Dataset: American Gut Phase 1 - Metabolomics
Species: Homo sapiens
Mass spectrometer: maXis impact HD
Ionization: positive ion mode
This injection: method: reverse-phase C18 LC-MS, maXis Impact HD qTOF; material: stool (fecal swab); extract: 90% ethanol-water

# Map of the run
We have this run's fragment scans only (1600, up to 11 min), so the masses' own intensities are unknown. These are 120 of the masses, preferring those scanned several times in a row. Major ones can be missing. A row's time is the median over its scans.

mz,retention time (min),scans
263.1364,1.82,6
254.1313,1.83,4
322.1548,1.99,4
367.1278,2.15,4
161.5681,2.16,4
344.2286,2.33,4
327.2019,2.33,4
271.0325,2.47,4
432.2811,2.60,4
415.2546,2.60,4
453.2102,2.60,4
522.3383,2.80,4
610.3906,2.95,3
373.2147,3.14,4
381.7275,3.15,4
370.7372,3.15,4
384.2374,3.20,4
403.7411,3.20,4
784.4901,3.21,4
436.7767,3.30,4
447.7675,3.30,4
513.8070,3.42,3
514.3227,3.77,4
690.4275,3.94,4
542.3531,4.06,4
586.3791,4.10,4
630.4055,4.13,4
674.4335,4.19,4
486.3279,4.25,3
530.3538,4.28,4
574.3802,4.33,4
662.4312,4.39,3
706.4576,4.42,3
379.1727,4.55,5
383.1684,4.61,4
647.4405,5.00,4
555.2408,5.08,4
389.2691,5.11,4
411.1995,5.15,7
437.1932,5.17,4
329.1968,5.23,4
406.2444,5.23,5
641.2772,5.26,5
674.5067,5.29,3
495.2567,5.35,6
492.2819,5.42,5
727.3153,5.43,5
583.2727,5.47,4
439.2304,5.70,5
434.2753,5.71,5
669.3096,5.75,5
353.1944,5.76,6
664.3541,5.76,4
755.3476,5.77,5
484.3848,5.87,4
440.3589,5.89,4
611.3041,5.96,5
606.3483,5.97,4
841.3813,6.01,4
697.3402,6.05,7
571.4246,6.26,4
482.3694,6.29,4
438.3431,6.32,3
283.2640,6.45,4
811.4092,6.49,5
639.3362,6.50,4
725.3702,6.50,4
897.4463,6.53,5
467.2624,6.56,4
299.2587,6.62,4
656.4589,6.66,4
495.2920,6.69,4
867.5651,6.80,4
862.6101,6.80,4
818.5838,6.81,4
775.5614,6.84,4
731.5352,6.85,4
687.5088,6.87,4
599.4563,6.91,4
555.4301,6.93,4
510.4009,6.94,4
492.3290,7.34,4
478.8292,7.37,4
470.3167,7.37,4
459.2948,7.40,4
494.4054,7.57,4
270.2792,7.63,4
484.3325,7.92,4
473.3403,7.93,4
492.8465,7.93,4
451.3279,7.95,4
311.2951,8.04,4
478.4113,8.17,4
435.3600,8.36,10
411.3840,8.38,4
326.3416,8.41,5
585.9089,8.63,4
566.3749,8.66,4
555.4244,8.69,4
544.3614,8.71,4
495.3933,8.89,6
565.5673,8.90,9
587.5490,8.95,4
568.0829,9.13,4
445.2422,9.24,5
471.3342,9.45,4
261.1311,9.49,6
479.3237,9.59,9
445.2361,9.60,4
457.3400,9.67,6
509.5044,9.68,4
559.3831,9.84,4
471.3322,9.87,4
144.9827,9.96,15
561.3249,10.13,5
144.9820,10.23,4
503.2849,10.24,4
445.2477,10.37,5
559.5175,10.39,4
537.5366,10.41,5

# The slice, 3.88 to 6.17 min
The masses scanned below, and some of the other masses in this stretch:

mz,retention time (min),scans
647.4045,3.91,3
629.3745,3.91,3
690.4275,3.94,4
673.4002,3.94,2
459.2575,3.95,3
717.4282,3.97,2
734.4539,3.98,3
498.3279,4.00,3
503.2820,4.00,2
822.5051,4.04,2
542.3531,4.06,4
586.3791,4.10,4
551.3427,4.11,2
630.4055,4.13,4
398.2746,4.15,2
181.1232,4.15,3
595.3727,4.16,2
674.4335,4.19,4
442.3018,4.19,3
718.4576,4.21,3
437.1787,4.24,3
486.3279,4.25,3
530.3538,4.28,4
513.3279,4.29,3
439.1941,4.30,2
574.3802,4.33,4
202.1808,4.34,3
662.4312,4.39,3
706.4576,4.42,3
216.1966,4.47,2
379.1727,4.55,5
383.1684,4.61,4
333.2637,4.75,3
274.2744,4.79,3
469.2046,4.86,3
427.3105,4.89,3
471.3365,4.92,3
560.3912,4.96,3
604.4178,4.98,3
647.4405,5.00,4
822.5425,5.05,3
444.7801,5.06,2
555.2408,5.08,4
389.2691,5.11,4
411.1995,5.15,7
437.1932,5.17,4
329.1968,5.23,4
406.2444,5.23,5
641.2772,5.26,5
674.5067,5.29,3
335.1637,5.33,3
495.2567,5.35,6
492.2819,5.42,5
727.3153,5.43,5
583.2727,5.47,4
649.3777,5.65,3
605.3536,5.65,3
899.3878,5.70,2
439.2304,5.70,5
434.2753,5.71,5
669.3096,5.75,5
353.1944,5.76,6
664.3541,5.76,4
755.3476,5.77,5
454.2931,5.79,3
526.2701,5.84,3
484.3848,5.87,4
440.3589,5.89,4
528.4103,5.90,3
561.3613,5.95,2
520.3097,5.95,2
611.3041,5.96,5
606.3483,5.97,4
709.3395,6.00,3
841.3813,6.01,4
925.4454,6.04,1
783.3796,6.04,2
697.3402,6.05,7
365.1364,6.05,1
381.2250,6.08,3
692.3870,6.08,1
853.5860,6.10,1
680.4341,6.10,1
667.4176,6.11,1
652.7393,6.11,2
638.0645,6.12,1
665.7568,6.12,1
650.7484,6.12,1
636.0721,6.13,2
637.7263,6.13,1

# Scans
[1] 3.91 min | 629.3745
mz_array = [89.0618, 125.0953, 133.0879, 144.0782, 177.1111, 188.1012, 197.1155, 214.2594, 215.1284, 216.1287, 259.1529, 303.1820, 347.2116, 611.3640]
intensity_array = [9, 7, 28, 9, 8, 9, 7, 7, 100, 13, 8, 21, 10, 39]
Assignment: Ion formula probably C29H57O14+. This scan alone may not settle the call. (p = 0.72).
Peak assignments:
125.0953 C8H13O+
177.1111 C8H17O4+
215.1284 C11H19O4+
259.1529 C13H23O5+
611.3640 C29H55O13+ (loss of H2O)
Structure candidates for C29H56O14 [M+H]+, most likely first:
C#CCOCCOCCOCCOCCOCCOCCOCCOCCOCCOCCOCCOCCOCCO (0.24)
not listed (0.76)

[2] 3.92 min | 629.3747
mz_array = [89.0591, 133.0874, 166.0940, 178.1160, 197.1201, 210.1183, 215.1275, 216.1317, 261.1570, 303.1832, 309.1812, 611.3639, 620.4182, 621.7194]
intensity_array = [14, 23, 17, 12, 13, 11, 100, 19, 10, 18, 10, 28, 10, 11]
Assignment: Ion formula probably C29H57O14+. This scan alone may not settle the call.

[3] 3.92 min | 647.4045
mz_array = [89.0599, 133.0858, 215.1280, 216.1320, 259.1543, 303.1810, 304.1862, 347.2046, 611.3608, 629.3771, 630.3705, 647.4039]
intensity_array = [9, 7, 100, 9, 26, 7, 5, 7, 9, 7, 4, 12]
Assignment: Low-mass fragments fit 89.0599 C4H9O2+.

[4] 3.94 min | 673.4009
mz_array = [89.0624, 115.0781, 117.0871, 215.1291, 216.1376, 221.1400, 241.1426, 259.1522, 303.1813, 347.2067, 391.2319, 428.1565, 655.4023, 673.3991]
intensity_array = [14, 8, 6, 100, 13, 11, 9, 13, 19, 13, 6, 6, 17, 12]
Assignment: Ion formula probably C31H61O15+. This scan alone may not settle the call.

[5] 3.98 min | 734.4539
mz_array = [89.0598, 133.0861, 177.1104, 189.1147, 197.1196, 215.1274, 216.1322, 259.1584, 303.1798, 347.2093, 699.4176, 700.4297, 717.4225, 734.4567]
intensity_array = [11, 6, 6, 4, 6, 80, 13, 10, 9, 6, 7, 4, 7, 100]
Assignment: Ion C33H68NO16+, likely [M+NH4]+ of C33H64O16; structure open. (p = 0.83).
Peak assignments:
89.0598 C4H9O2+
215.1274 C11H19O4+
303.1798 C15H27O6+
699.4176 C33H63O15+ (loss of H2O + NH3)
717.4225 C33H65O16+ (loss of NH3)
734.4567 precursor

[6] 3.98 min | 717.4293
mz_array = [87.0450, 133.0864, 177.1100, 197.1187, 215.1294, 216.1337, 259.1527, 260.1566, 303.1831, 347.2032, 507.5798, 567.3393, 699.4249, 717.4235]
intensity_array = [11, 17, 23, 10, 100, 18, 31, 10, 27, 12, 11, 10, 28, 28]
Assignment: Appears at about the same time as scan 5, and the two masses fit one molecule, C33H64O16, as [M+NH4]+ there and [M+H]+ here. That would make the ion C33H65O16+.

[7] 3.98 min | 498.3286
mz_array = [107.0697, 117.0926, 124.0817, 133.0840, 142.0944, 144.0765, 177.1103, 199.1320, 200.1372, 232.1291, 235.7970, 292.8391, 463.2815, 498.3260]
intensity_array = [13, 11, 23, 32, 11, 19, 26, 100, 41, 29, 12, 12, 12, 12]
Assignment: Ion formula probably C23H48NO10+. This scan alone may not settle the call. Some main peaks are unassigned, so the spectrum may be mixed.

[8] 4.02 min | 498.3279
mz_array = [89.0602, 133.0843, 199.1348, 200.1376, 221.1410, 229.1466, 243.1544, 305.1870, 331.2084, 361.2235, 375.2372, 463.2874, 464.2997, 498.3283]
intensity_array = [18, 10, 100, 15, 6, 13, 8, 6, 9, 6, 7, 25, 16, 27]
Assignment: Ion formula probably C23H48NO10+. This scan alone may not settle the call. (p = 0.77).
Peak assignments:
89.0602 C4H9O2+
199.1348 C14H17N+•
229.1466 C15H19NO+•
463.2874 C23H43O9+ (loss of H2O + NH3)
498.3283 precursor

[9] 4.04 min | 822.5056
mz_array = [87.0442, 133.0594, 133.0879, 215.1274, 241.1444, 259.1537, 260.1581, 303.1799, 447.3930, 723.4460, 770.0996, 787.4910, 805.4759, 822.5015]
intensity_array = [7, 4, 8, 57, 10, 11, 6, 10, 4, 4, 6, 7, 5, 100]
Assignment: Ion C37H76NO18+, likely [M+NH4]+ of C37H72O18; structure open. This scan alone may not settle the call. (p = 0.88).
Peak assignments:
87.0442 C4H7O2+
215.1274 C11H19O4+
241.1444 C13H21O4+
259.1537 C13H23O5+
303.1799 C15H27O6+
805.4759 C37H73O18+ (loss of NH3)
822.5015 precursor
Structure candidates for C37H72O18 [M+NH4]+, most likely first:
O=C(O)CCCCCCCC(=O)OCCOCCOCCOCCOCCOCCOCCOCCOCCOCCOCCOCCOCCOCCO (in silico) (0.14)
not listed (0.86)

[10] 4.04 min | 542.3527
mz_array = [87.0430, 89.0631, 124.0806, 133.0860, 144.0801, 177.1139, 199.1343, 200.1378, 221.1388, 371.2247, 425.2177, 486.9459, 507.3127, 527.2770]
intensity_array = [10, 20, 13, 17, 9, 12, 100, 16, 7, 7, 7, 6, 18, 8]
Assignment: Ion formula probably C25H52NO11+. (p = 0.70).
Peak assignments:
87.0430 C4H7O2+
177.1139 C11H15NO+•
199.1343 C14H17N+•
221.1388 C10H21O5+
371.2247 C16H35O9+
507.3127 C25H47O10+ (loss of H2O + NH3)

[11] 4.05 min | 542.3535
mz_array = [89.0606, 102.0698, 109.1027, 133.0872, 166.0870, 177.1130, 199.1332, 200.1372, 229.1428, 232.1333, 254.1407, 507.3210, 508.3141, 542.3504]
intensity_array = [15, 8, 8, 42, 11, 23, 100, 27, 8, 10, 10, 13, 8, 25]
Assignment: Ion formula probably C25H52NO11+. This scan alone may not settle the call. (p = 0.81).
Peak assignments:
166.0870 C9H12NO2+
199.1332 C11H19O3+
229.1428 C12H21O4+
232.1333 C14H18NO2+
542.3504 precursor

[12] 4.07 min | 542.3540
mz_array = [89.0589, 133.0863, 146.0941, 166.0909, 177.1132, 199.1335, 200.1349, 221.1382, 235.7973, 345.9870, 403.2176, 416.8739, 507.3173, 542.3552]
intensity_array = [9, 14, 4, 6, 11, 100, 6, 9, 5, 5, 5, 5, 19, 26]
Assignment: Ion formula probably C25H52NO11+. (p = 0.70).
Peak assignments:
89.0589 C4H9O2+
199.1335 C11H19O3+
221.1382 C10H21O5+
403.2176 C16H35O11+
507.3173 C25H47O10+ (loss of H2O + NH3)
542.3552 precursor

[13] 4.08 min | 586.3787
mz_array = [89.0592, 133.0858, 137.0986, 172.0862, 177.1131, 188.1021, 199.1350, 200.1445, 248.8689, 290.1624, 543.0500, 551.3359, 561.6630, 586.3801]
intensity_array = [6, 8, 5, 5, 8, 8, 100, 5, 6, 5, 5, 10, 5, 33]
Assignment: Ion formula probably C27H56NO12+. This scan alone may not settle the call. (p = 0.81).
Peak assignments:
89.0592 C4H9O2+
199.1350 C14H17N+•
586.3801 precursor

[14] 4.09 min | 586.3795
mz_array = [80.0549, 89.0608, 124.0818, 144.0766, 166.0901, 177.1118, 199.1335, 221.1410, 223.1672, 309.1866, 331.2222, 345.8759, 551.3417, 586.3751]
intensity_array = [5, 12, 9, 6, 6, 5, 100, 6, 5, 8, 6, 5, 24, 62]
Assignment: Ion C27H56NO12+, likely [M+NH4]+ of C27H52O12; structure open. This scan alone may not settle the call. (p = 0.75).
Peak assignments:
177.1118 C8H17O4+
199.1335 C11H19O3+
551.3417 C27H51O11+ (loss of H2O + NH3)
586.3751 precursor

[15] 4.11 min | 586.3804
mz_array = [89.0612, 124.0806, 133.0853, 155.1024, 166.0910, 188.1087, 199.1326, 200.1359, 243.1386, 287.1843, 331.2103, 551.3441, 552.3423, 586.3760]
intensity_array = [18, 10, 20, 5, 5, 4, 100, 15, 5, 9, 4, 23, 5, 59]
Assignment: Ion C27H56NO12+, likely [M+NH4]+ of C27H52O12; structure open. This scan alone may not settle the call. (p = 0.75).
Peak assignments:
199.1326 C11H19O3+
243.1386 C16H19O2+
287.1843 C15H27O5+
551.3441 C27H51O11+ (loss of H2O + NH3)
586.3760 precursor

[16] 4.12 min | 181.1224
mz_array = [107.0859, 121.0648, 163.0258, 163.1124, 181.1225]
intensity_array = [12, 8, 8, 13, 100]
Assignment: Ion C11H17O2+, likely [M+H]+ of C11H16O2; structure open. (p = 0.90).
Peak assignments:
107.0859 C8H11+ (loss of C3H6O2)
121.0648 C8H9O+ (loss of C3H8O)
163.1124 C11H15O+ (loss of H2O)
181.1225 precursor
Structure candidates for C11H16O2 [M+H]+, most likely first:
3-methyl-5a,6,7,8,9,9a-hexahydro-5H-1-benzoxepin-2-one, CC1=CCC2CCCCC2OC1=O (0.15)
2-methyl-6-oxo-5-propan-2-ylcyclohexene-1-carbaldehyde, CC1=C(C=O)C(=O)C(C(C)C)CC1 (0.07)
3-hydroxy-4a-methyl-3,4,5,6,7,8-hexahydronaphthalen-2-one, CC12CCCCC1=CC(=O)C(O)C2 (0.06)
4,4-dimethyl-6-oxaspiro[4.5]dec-2-en-1-one, CC1(C)C=CC(=O)C12CCCCO2 (0.04)
not listed (0.68)

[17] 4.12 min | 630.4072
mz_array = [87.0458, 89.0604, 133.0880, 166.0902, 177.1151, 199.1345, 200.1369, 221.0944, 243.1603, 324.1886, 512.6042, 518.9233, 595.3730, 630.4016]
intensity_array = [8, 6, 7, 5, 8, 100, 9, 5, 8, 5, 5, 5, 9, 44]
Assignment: Ion formula probably C29H60NO13+. This scan alone may not settle the call. (p = 0.86).
Peak assignments:
89.0604 C4H9O2+
199.1345 C14H17N+•
221.0944 C16H13O+
630.4016 precursor

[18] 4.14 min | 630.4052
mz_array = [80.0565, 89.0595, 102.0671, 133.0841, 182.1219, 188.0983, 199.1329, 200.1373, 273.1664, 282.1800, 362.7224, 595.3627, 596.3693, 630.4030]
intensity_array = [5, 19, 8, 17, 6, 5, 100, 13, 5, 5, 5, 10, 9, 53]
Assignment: Ion C29H60NO13+, likely [M+NH4]+ of C29H56O13; structure open. This scan alone may not settle the call. (p = 0.78).
Peak assignments:
89.0595 C4H9O2+
199.1329 C11H19O3+
630.4030 precursor

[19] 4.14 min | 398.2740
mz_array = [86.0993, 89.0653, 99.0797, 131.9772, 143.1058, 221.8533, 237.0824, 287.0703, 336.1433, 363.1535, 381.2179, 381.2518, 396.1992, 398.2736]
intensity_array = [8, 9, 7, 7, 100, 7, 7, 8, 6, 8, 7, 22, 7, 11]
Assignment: Ion formula probably C18H40NO8+. This scan alone may not settle the call. (p = 0.76).
Peak assignments:
99.0797 C6H11O+
143.1058 C8H15O2+
398.2736 precursor
Structure candidates for C18H36O8 [M+NH4]+, most likely first:
CC(=O)CCCCOCCOCCOCCOCCOCCOCCO (0.07)
CCCCCC(=O)OCCOCCOCCOCCOCCOCCO (0.03)
not listed (0.90)

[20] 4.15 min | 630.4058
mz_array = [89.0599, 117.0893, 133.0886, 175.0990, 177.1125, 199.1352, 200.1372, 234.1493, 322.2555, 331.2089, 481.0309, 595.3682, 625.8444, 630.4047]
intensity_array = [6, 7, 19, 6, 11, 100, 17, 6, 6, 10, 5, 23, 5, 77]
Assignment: Ion formula probably C29H60NO13+. (p = 0.88).
Peak assignments:
89.0599 C4H9O2+
177.1125 C8H17O4+
199.1352 C14H17N+•
234.1493 C14H20NO2+
331.2089 C17H31O6+
595.3682 C29H55O12+ (loss of H2O + NH3)
630.4047 precursor

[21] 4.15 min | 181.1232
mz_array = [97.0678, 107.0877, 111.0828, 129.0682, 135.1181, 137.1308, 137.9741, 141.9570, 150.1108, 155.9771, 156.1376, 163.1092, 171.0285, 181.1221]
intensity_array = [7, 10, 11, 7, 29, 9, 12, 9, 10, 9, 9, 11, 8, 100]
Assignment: Ion formula probably C11H17O2+. This scan alone may not settle the call.

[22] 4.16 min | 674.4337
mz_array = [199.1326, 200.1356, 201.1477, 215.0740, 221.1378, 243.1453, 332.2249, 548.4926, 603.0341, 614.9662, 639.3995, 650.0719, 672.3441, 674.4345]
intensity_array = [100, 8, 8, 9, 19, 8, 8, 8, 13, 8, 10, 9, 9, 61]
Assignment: Ion C31H64NO14+, likely [M+NH4]+ of C31H60O14; structure open. This scan alone may not settle the call. (p = 0.71).
Peak assignments:
199.1326 C11H19O3+
201.1477 C11H21O3+
221.1378 C10H21O5+
674.4345 precursor

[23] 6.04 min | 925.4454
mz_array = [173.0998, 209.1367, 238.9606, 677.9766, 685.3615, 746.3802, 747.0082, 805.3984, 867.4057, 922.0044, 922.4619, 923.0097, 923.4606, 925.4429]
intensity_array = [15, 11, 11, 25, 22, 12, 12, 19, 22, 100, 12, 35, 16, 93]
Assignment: Ion formula probably C44H70NaO19+. This scan alone may not settle the call. Some main peaks are unassigned, so the spectrum may be mixed.

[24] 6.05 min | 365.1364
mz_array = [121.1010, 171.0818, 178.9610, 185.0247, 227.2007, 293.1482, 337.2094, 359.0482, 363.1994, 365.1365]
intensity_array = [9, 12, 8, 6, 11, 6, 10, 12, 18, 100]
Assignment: Ion formula probably C20H22NaO5+. This scan alone may not settle the call.

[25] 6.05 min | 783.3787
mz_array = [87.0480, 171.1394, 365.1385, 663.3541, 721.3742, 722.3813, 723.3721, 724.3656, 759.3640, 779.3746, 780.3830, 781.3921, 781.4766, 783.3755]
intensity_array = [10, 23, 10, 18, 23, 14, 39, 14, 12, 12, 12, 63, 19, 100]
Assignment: Unknown.

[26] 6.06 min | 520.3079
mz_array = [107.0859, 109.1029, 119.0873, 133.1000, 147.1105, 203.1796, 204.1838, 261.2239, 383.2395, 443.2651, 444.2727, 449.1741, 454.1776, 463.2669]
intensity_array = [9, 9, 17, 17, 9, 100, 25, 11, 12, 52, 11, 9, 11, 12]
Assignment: Ion formula probably C25H46NO10+. This scan alone may not settle the call. (p = 0.87).
Peak assignments:
107.0859 C8H11+
203.1796 C15H23+
443.2651 C23H39O8+ (loss of C2H7NO2)
444.2727 C23H40O8+•

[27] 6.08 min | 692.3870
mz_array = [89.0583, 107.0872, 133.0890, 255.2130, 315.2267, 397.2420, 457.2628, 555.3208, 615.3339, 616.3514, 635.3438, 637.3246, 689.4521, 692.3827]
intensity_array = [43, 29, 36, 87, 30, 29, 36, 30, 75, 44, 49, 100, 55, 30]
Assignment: Ion formula probably C33H58NO14+. This scan alone may not settle the call.

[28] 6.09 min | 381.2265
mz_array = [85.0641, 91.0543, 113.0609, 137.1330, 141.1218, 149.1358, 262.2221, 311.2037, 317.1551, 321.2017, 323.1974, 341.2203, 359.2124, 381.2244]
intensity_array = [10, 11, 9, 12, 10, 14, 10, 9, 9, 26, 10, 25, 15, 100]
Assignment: Ion formula probably C19H34NaO6+. This scan alone may not settle the call.

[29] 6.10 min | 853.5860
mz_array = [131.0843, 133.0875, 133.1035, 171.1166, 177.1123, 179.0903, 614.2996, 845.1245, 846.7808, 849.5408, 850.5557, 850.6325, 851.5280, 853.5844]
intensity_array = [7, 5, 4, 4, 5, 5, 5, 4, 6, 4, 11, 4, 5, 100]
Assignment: Ion formula probably C42H86NaO15+. This ion alone may not settle the call.

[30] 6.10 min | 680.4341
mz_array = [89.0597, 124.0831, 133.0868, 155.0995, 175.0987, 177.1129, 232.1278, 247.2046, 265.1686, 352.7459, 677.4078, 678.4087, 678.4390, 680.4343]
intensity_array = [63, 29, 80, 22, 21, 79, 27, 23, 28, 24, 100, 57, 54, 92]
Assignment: Low-mass fragments fit 89.0597 C4H9O2+.

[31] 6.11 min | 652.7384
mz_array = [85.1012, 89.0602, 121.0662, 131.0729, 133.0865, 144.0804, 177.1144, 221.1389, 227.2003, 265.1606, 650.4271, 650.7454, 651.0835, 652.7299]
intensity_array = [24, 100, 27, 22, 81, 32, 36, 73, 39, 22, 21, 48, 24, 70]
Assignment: Low-mass fragments fit 144.0804 C10H10N+, 89.0602 C4H9O2+, 85.1012 C6H13+.

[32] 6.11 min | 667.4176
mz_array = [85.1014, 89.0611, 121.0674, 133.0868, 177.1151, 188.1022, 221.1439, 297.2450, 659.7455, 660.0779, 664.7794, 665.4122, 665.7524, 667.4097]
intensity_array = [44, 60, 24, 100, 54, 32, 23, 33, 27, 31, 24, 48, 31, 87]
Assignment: Low-mass fragments fit 85.1014 C6H13+.

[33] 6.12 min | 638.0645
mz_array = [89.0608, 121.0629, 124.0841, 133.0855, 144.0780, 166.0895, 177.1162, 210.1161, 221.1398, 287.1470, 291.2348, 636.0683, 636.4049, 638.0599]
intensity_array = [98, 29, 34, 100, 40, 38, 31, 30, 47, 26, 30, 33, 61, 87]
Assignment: No confident match or formula.

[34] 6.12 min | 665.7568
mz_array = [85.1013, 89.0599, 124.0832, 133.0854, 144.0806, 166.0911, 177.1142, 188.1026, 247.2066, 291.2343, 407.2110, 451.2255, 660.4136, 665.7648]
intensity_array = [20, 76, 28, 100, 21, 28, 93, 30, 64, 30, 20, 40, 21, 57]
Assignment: Low-mass fragments fit 144.0806 C10H10N+, 89.0599 C4H9O2+, 85.1013 C6H13+.

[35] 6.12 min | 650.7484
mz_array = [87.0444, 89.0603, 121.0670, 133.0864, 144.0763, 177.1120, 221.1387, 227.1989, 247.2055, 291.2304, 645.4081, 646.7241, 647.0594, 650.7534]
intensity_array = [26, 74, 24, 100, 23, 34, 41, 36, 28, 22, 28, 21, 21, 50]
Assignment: Low-mass fragments fit 144.0763 C5H10N3O2+, 89.0603 C4H9O2+, 87.0444 C4H7O2+.

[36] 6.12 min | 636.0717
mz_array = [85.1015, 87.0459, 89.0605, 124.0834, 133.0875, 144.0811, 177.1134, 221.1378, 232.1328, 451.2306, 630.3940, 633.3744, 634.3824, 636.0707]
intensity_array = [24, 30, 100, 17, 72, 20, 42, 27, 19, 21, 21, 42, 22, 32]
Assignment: Low-mass fragments fit 144.0811 C10H10N+, 89.0605 C4H9O2+, 85.1015 C6H13+.

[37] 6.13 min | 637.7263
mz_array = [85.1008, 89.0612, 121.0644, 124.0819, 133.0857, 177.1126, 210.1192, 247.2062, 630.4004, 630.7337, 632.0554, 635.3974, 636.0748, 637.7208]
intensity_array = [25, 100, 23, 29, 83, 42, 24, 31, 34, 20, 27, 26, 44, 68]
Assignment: Low-mass fragments fit 85.1008 C6H13+.

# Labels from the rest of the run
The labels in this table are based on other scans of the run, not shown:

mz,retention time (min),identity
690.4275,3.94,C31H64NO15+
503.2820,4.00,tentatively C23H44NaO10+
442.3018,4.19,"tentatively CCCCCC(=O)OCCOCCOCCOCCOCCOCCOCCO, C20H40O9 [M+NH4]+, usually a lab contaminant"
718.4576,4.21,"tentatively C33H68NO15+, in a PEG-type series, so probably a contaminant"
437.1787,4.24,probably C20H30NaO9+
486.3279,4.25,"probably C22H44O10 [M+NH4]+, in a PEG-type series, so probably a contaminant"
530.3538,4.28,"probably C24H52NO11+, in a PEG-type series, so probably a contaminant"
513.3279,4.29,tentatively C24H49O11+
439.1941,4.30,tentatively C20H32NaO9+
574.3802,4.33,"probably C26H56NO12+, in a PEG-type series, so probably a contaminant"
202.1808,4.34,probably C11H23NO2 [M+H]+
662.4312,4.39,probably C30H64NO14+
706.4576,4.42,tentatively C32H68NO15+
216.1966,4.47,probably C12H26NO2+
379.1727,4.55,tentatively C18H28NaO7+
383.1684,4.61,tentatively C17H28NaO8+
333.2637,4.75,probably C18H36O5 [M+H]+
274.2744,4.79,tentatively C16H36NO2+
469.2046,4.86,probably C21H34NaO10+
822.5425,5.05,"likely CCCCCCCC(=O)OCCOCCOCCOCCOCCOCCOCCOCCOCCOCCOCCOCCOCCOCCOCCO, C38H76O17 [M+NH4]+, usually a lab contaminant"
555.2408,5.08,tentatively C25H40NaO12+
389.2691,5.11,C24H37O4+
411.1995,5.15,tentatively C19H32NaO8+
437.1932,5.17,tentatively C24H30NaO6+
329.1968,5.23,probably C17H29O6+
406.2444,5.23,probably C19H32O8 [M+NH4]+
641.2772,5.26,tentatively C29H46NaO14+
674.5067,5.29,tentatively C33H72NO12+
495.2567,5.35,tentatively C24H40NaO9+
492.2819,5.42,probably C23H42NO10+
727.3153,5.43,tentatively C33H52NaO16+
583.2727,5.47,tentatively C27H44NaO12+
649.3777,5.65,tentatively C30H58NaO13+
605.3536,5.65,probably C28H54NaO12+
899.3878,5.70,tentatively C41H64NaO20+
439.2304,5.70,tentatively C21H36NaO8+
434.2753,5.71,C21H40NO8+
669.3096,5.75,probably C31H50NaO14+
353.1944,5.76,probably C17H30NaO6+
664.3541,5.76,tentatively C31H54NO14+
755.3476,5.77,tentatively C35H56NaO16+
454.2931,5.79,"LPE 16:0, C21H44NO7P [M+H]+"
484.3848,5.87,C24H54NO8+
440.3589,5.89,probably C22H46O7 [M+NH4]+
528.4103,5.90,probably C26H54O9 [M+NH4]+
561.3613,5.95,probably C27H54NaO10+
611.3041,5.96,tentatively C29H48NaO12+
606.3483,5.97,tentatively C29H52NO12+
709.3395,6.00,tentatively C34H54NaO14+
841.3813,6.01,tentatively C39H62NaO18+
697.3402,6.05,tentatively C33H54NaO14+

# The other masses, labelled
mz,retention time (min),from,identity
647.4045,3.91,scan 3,unknown
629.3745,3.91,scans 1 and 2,"tentatively C29H57O14+, in a PEG-type series, so probably a contaminant"
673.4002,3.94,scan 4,"tentatively C31H61O15+, in a PEG-type series, so probably a contaminant"
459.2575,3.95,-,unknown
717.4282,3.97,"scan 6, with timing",probably [M+H]+ of the molecule that gives 734.4539 (C33H64O16)
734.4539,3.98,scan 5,probably C33H64O16 [M+NH4]+
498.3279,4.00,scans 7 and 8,"tentatively C23H48NO10+ (the spectrum may be mixed), in a PEG-type series, so probably a contaminant"
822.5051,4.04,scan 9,probably C37H72O18 [M+NH4]+
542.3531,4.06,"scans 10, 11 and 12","tentatively C25H52NO11+, in a PEG-type series, so probably a contaminant"
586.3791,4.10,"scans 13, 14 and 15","probably C27H52O12 [M+NH4]+, in a PEG-type series, so probably a contaminant"
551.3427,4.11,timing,"probably [M+H-H2O]+ of the molecule that gives 586.3791 (C27H52O12), in a PEG-type series, so probably a contaminant"
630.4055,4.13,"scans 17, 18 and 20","probably C29H56O13 [M+NH4]+, in a PEG-type series, so probably a contaminant"
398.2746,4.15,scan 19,"tentatively C18H40NO8+, in a PEG-type series, so probably a contaminant"
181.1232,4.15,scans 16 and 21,probably C11H16O2 [M+H]+
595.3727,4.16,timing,"probably [M+H-H2O]+ of the molecule that gives 630.4055 (C29H56O13), in a PEG-type series, so probably a contaminant"
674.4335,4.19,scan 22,"probably C31H60O14 [M+NH4]+, in a PEG-type series, so probably a contaminant"
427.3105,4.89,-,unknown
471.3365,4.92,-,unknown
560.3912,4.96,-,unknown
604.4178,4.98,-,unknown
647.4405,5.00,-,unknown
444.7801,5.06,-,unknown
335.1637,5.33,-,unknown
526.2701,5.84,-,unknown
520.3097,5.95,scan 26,tentatively C25H46NO10+
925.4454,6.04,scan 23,tentatively C44H70NaO19+ (the spectrum may be mixed)
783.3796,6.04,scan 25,unknown
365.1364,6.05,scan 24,tentatively C20H22NaO5+
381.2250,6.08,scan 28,tentatively C19H34NaO6+
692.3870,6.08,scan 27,tentatively C33H58NO14+
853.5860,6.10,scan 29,tentatively C42H86NaO15+
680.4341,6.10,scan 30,unknown
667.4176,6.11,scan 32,unknown
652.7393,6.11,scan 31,unknown
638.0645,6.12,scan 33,unknown
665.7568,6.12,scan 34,unknown
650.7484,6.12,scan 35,unknown
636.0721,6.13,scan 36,unknown
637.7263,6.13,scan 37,unknown

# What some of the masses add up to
- At 3.98 min, 2 masses probably come from one molecule, C33H64O16: 734.4539 [M+NH4]+ and 717.4282 [M+H]+.
- At 4.10 min, 2 masses probably come from one molecule, C27H52O12, in a PEG-type series, so probably a contaminant: 586.3791 [M+NH4]+ and 551.3427 [M+H-H2O]+.
- At 4.13 min, 2 masses probably come from one molecule, C29H56O13, in a PEG-type series, so probably a contaminant: 630.4055 [M+NH4]+ and 595.3727 [M+H-H2O]+.